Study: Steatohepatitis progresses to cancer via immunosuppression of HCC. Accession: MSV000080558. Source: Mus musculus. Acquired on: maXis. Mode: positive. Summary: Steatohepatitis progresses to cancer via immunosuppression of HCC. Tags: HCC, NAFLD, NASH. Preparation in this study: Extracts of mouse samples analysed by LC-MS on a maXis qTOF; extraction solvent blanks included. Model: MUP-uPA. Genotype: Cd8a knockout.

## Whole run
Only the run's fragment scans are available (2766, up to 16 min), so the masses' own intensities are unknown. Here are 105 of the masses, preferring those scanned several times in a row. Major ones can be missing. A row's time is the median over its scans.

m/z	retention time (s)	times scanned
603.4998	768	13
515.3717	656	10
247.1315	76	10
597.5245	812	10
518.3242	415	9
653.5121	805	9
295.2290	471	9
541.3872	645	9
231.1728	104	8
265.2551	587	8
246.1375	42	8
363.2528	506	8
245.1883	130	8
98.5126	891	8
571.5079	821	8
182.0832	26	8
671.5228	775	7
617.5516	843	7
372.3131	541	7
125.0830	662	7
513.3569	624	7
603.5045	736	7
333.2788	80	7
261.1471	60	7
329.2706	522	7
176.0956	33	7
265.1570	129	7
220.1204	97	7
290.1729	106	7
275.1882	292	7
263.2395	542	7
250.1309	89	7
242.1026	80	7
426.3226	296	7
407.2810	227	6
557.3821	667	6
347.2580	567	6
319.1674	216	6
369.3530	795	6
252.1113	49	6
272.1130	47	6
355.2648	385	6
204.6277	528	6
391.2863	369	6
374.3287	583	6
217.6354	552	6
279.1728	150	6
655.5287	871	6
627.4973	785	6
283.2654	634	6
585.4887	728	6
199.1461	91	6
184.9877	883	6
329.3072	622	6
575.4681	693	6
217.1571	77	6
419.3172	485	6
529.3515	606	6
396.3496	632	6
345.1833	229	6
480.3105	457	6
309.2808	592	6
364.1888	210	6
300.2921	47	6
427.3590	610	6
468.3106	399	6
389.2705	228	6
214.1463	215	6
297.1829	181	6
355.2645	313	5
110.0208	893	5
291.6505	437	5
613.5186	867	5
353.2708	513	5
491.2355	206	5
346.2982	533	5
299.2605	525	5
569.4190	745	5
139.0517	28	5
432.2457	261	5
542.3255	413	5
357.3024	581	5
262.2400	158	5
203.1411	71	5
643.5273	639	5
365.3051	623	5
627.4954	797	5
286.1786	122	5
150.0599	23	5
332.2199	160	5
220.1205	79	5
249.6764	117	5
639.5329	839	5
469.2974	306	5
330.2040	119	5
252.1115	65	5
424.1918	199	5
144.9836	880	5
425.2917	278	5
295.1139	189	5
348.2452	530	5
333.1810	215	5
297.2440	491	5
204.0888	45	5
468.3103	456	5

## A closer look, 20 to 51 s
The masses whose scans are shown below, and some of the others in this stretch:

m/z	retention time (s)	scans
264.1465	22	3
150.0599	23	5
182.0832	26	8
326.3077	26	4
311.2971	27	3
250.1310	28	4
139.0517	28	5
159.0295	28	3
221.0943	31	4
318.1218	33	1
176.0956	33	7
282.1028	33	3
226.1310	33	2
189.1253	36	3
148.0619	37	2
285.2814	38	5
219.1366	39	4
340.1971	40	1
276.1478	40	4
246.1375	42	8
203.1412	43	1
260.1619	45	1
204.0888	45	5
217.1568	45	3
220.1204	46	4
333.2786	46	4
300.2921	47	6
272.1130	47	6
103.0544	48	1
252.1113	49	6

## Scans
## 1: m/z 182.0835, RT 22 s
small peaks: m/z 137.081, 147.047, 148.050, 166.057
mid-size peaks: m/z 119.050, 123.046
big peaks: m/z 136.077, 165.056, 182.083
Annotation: Likely Tyrosine, NC(Cc1ccc(O)cc1)C(=O)O (C9H11NO3, [M+H]+). Likely class: Carboxylic acids and derivatives.
Fragment ions: m/z 182.083 precursor; m/z 165.056 C9H9O3+ loss of NH3; m/z 136.077 C8H10NO+ tyrosine immonium; m/z 123.046 C7H7O2+ loss of C2H5NO; m/z 119.050 C8H7O+ loss of CH5NO2
Chance of each structure for C9H11NO3 [M+H]+: 90% Tyrosine, NC(Cc1ccc(O)cc1)C(=O)O; 10% other

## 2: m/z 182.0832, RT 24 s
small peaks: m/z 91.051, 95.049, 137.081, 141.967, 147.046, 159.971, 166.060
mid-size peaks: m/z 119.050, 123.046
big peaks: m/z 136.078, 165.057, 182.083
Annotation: Likely Tyrosine, NC(Cc1ccc(O)cc1)C(=O)O (C9H11NO3, [M+H]+). Likely class: Carboxylic acids and derivatives.
Fragment ions: m/z 182.083 precursor; m/z 165.057 C9H9O3+ loss of NH3; m/z 147.046 C9H7O2+ loss of H2O + NH3; m/z 136.078 C8H10NO+ tyrosine immonium; m/z 123.046 C7H7O2+ loss of C2H5NO; m/z 119.050 C8H7O+ loss of CH5NO2; m/z 95.049 C6H7O+ from *c1ccc(O)cc1
Chance of each structure for C9H11NO3 [M+H]+: 90% Tyrosine, NC(Cc1ccc(O)cc1)C(=O)O; 10% other

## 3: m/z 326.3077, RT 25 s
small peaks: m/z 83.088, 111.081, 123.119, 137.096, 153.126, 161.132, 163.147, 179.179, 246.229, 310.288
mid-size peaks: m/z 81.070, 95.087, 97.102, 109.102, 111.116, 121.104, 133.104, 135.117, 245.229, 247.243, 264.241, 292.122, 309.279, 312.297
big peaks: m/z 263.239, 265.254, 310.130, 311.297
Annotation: Composition C20H40NO2+; not identified further.
Fragment ions: m/z 309.279 C20H37O2+ loss of NH3; m/z 265.254 C18H33O+ loss of C2H7NO; m/z 263.239 C18H31O+; m/z 247.243 C18H31+; m/z 245.229 C18H29+; m/z 179.179 C13H23+; m/z 163.147 C12H19+; m/z 137.096 C9H13O+; m/z 135.117 C10H15+; m/z 123.119 C9H15+; m/z 121.104 C9H13+; m/z 111.116 C8H15+; m/z 111.081 C7H11O+; m/z 109.102 C8H13+; m/z 97.102 C7H13+; m/z 95.087 C7H11+; m/z 83.088 C6H11+; m/z 81.070 C6H9+

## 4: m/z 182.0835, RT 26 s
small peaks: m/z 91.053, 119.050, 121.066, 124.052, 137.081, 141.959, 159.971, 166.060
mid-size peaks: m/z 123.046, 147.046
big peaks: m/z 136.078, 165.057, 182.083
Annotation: Likely Tyrosine, NC(Cc1ccc(O)cc1)C(=O)O (C9H11NO3, [M+H]+).
Fragment ions: m/z 182.083 precursor; m/z 165.057 C9H9O3+ loss of NH3; m/z 147.046 C9H7O2+ loss of H2O + NH3; m/z 136.078 C8H10NO+ tyrosine immonium; m/z 123.046 C7H7O2+ loss of C2H5NO; m/z 119.050 C8H7O+ loss of CH5NO2; m/z 91.053 C7H7+ benzyl/tropylium
Chance of each structure for C9H11NO3 [M+H]+: 89% Tyrosine, NC(Cc1ccc(O)cc1)C(=O)O; 11% other

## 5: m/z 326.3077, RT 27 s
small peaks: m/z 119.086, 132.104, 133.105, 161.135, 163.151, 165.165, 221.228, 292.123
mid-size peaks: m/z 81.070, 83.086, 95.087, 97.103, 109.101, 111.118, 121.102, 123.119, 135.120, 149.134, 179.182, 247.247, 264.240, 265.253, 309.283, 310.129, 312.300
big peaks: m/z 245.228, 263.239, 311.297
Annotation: Composition C20H40NO2+; not identified further.
Fragment ions: m/z 309.283 C20H37O2+ loss of NH3; m/z 265.253 C18H33O+ loss of C2H7NO; m/z 263.239 C18H31O+; m/z 247.247 C18H31+; m/z 245.228 C18H29+; m/z 221.228 C16H29+; m/z 179.182 C13H23+; m/z 165.165 C12H21+; m/z 163.151 C12H19+; m/z 161.135 C12H17+; m/z 149.134 C11H17+; m/z 123.119 C9H15+; m/z 121.102 C9H13+; m/z 119.086 C9H11+; m/z 111.118 C8H15+; m/z 109.101 C8H13+; m/z 97.103 C7H13+; m/z 95.087 C7H11+; m/z 83.086 C6H11+; m/z 81.070 C6H9+

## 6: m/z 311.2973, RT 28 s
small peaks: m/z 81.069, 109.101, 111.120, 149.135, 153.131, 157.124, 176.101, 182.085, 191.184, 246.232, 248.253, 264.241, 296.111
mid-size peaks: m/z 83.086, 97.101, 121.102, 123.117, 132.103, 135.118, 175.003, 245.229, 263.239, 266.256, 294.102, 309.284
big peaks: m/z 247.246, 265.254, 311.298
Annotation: Ion C20H39O2+, likely [M+H]+ of C20H38O2; structure open. This scan alone may not settle the call.
Fragment ions: m/z 311.298 precursor; m/z 265.254 C18H33O+ loss of C2H6O; m/z 263.239 C18H31O+; m/z 247.246 C18H31+; m/z 245.229 C18H29+; m/z 157.124 C9H17O2+; m/z 149.135 C11H17+; m/z 135.118 C10H15+; m/z 123.117 C9H15+; m/z 121.102 C9H13+; m/z 111.120 C8H15+; m/z 109.101 C8H13+; m/z 97.101 C7H13+; m/z 83.086 C6H11+; m/z 81.069 C6H9+

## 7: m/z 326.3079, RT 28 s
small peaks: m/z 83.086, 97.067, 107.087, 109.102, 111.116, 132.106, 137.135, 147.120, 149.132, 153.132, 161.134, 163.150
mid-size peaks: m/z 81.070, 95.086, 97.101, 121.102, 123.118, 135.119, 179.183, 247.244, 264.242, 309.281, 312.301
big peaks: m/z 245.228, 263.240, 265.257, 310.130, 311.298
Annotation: Composition C20H40NO2+; not identified further.
Fragment ions: m/z 309.281 C20H37O2+ loss of NH3; m/z 265.257 C18H33O+ loss of C2H7NO; m/z 263.240 C18H31O+; m/z 247.244 C18H31+; m/z 245.228 C18H29+; m/z 179.183 C13H23+; m/z 163.150 C12H19+; m/z 161.134 C12H17+; m/z 149.132 C11H17+; m/z 147.120 C11H15+; m/z 137.135 C10H17+; m/z 135.119 C10H15+; m/z 123.118 C9H15+; m/z 121.102 C9H13+; m/z 111.116 C8H15+; m/z 109.102 C8H13+; m/z 107.087 C8H11+; m/z 97.101 C7H13+; m/z 97.067 C6H9O+; m/z 95.086 C7H11+; m/z 83.086 C6H11+; m/z 81.070 C6H9+

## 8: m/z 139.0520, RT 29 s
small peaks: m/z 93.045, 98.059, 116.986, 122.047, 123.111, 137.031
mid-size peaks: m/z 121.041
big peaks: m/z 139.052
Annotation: Ion C6H7N2O2+, likely [M+H]+ of C6H6N2O2; structure open. This scan alone may not settle the call.
Fragment ions: m/z 139.052 precursor; m/z 121.041 C6H5N2O+ loss of H2O; m/z 93.045 C5H5N2+ loss of CH2O2
Chance of each structure for C6H6N2O2 [M+H]+: 44% Urocanic acid, O=C(O)C=Cc1cnc[nH]1; 5% 2-aminonicotinic acid, Nc1ncccc1C(=O)O; 3% 4-aminonicotinic acid, Nc1ccncc1C(=O)O; 48% other

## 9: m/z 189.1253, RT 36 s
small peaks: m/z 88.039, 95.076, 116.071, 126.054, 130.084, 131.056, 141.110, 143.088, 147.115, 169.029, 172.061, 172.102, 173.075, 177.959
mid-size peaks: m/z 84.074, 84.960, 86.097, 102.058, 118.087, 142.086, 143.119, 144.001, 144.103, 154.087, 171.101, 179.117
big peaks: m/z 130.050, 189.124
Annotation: Ion C8H17N2O3+, likely [M+H]+ of C8H16N2O3; structure open.
Fragment ions: m/z 189.124 precursor; m/z 154.087 C8H12NO2+ loss of H2O + NH3; m/z 147.115 C6H15N2O2+ loss of C2H2O; m/z 144.103 C7H14NO2+ loss of CH3NO; m/z 143.119 C7H15N2O+ loss of CH2O2; m/z 142.086 C7H12NO2+ loss of CH5NO; m/z 130.050 C5H8NO3+ loss of C3H9N; m/z 118.087 C5H12NO2+ loss of C3H5NO; m/z 116.071 C5H10NO2+ loss of C3H7NO; m/z 88.039 C3H6NO2+; m/z 86.097 C5H12N+
Chance of each structure for C8H16N2O3 [M+H]+: 34% 4-carbamoyl-2-[(propan-2-yl)amino]butanoic acid, CC(C)NC(CCC(N)=O)C(=O)O; 66% other

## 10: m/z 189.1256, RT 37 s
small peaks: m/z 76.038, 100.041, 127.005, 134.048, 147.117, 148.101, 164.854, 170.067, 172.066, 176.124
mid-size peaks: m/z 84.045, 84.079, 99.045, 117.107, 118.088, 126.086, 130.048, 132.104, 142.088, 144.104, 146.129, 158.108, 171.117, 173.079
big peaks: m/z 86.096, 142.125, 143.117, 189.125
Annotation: Ion C8H17N2O3+, likely [M+H]+ of C8H16N2O3; structure open.

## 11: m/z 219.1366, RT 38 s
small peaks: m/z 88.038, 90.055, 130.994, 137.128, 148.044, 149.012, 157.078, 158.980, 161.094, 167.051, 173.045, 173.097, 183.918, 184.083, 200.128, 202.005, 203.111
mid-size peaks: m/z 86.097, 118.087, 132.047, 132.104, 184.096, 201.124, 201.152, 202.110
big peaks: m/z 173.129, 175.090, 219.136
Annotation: Composition C9H19N2O4+; not identified further. This scan alone may not settle the call.

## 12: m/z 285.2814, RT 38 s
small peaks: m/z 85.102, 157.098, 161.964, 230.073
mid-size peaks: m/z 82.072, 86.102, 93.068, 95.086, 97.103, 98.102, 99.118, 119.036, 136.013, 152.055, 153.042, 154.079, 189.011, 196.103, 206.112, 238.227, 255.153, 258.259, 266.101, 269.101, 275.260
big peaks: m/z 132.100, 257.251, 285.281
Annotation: Tentative composition C18H37O2+. This scan alone may not settle the call.

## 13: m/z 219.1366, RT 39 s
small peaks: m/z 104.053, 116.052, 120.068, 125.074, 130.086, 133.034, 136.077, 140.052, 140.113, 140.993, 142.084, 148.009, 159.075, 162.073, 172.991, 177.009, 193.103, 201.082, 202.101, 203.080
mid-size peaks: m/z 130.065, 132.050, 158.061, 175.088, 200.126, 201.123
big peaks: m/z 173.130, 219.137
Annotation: Composition C9H19N2O4+; not identified further. This scan alone may not settle the call.

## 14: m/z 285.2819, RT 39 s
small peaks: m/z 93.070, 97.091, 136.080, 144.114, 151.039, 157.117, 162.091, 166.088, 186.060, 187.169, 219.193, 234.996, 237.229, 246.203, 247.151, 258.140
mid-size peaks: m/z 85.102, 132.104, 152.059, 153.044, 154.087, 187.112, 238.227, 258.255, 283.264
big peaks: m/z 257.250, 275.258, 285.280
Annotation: Tentative composition C18H37O2+. This scan alone may not settle the call.

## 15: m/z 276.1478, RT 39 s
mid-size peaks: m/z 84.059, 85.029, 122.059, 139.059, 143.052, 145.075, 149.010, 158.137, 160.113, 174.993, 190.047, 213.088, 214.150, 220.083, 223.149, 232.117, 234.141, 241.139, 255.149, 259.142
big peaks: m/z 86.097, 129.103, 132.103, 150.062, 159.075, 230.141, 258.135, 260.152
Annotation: Tentative composition C12H22NO6+. This scan alone may not settle the call.
Fragment ions: m/z 258.135 C12H20NO5+ loss of H2O; m/z 232.117 C10H18NO5+ loss of C2H4O; m/z 230.141 C11H20NO4+ loss of CH2O2; m/z 220.083 C8H14NO6+ loss of C4H8; m/z 160.113 C11H14N+; m/z 149.010 C4H5O6+; m/z 143.052 C10H7O+; m/z 132.103 C6H14NO2+; m/z 122.059 C7H8NO+; m/z 86.097 C5H12N+; m/z 85.029 C4H5O2+

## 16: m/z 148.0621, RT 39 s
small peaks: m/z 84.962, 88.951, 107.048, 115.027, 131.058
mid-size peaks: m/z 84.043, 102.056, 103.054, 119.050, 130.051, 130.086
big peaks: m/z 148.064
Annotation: Mass differences fit H2O to 130.051, CH2O2 to 102.056. Small ions: 102.056 C4H8NO2+. No formula scored well. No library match.

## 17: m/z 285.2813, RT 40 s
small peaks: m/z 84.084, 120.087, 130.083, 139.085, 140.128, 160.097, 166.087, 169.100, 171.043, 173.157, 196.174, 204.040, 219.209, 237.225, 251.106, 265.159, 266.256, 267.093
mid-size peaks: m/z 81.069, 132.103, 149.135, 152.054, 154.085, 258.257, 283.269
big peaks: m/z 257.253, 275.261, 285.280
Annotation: [M+H]+ of C18H36O2; a weak lead is ethyl hexadecanoate, CCCCCCCCCCCCCCCC(=O)OCC or something close to it.

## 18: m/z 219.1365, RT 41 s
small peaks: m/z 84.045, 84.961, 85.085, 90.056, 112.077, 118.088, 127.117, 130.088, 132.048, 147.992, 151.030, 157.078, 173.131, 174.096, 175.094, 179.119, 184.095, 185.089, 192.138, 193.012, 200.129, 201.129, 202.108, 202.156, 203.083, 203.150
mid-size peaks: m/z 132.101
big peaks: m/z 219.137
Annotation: Composition C9H19N2O4+; not identified further. This scan alone may not settle the call.

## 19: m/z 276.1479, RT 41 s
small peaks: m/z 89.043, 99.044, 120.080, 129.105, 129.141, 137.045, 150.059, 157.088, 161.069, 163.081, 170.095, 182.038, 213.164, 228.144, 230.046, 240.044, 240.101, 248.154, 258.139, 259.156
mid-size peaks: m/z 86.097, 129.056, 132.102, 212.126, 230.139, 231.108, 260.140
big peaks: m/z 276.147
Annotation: Tentative composition C12H22NO6+. This scan alone may not settle the call.

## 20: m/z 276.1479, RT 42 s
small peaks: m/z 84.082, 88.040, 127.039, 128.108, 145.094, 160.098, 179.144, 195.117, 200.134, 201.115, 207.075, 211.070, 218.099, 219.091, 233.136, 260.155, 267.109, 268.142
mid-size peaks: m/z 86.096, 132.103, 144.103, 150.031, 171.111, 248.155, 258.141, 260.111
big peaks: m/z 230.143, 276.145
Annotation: Tentative composition C12H22NO6+. This scan alone may not settle the call.

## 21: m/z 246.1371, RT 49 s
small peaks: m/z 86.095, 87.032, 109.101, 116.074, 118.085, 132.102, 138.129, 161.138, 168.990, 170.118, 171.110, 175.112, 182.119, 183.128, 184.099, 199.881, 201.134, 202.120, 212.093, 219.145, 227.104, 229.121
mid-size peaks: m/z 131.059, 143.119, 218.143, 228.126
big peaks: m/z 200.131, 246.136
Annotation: Tentative composition C11H20NO5+. This scan alone may not settle the call.
Fragment ions: m/z 246.136 precursor; m/z 228.126 C11H18NO4+ loss of H2O; m/z 218.143 C10H20NO4+ loss of CO; m/z 212.093 C10H14NO4+; m/z 200.131 C10H18NO3+ loss of CH2O2; m/z 184.099 C9H14NO3+ loss of C2H6O2; m/z 182.119 C10H16NO2+ loss of CH2O2 + H2O; m/z 170.118 C9H16NO2+ loss of C2H4O3; m/z 138.129 C9H16N+; m/z 132.102 C6H14NO2+; m/z 109.101 C8H13+

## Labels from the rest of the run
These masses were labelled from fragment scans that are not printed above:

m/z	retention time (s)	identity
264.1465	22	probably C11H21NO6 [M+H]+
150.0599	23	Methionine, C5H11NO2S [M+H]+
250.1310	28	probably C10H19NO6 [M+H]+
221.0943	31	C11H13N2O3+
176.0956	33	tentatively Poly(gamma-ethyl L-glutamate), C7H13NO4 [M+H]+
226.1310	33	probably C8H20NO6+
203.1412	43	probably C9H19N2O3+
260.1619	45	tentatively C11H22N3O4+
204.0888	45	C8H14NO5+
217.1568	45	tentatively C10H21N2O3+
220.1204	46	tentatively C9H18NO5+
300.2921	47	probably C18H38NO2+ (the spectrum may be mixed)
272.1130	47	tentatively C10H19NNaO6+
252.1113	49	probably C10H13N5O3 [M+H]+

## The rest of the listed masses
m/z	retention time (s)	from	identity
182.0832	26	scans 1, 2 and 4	likely Tyrosine, C9H11NO3 [M+H]+
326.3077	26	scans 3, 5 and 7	C20H40NO2+
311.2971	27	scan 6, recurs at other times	probably C20H38O2 [M+H]+ (perhaps background, or a peak's tail)
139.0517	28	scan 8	probably C6H6N2O2 [M+H]+
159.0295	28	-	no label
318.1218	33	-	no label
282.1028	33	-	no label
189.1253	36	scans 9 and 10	probably C8H16N2O3 [M+H]+
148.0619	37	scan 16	no label
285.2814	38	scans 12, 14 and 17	tentatively ethyl hexadecanoate or an isomer, C18H36O2 [M+H]+
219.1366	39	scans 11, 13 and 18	probably C9H19N2O4+
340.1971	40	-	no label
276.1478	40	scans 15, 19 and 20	tentatively C12H22NO6+
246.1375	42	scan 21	tentatively C11H20NO5+
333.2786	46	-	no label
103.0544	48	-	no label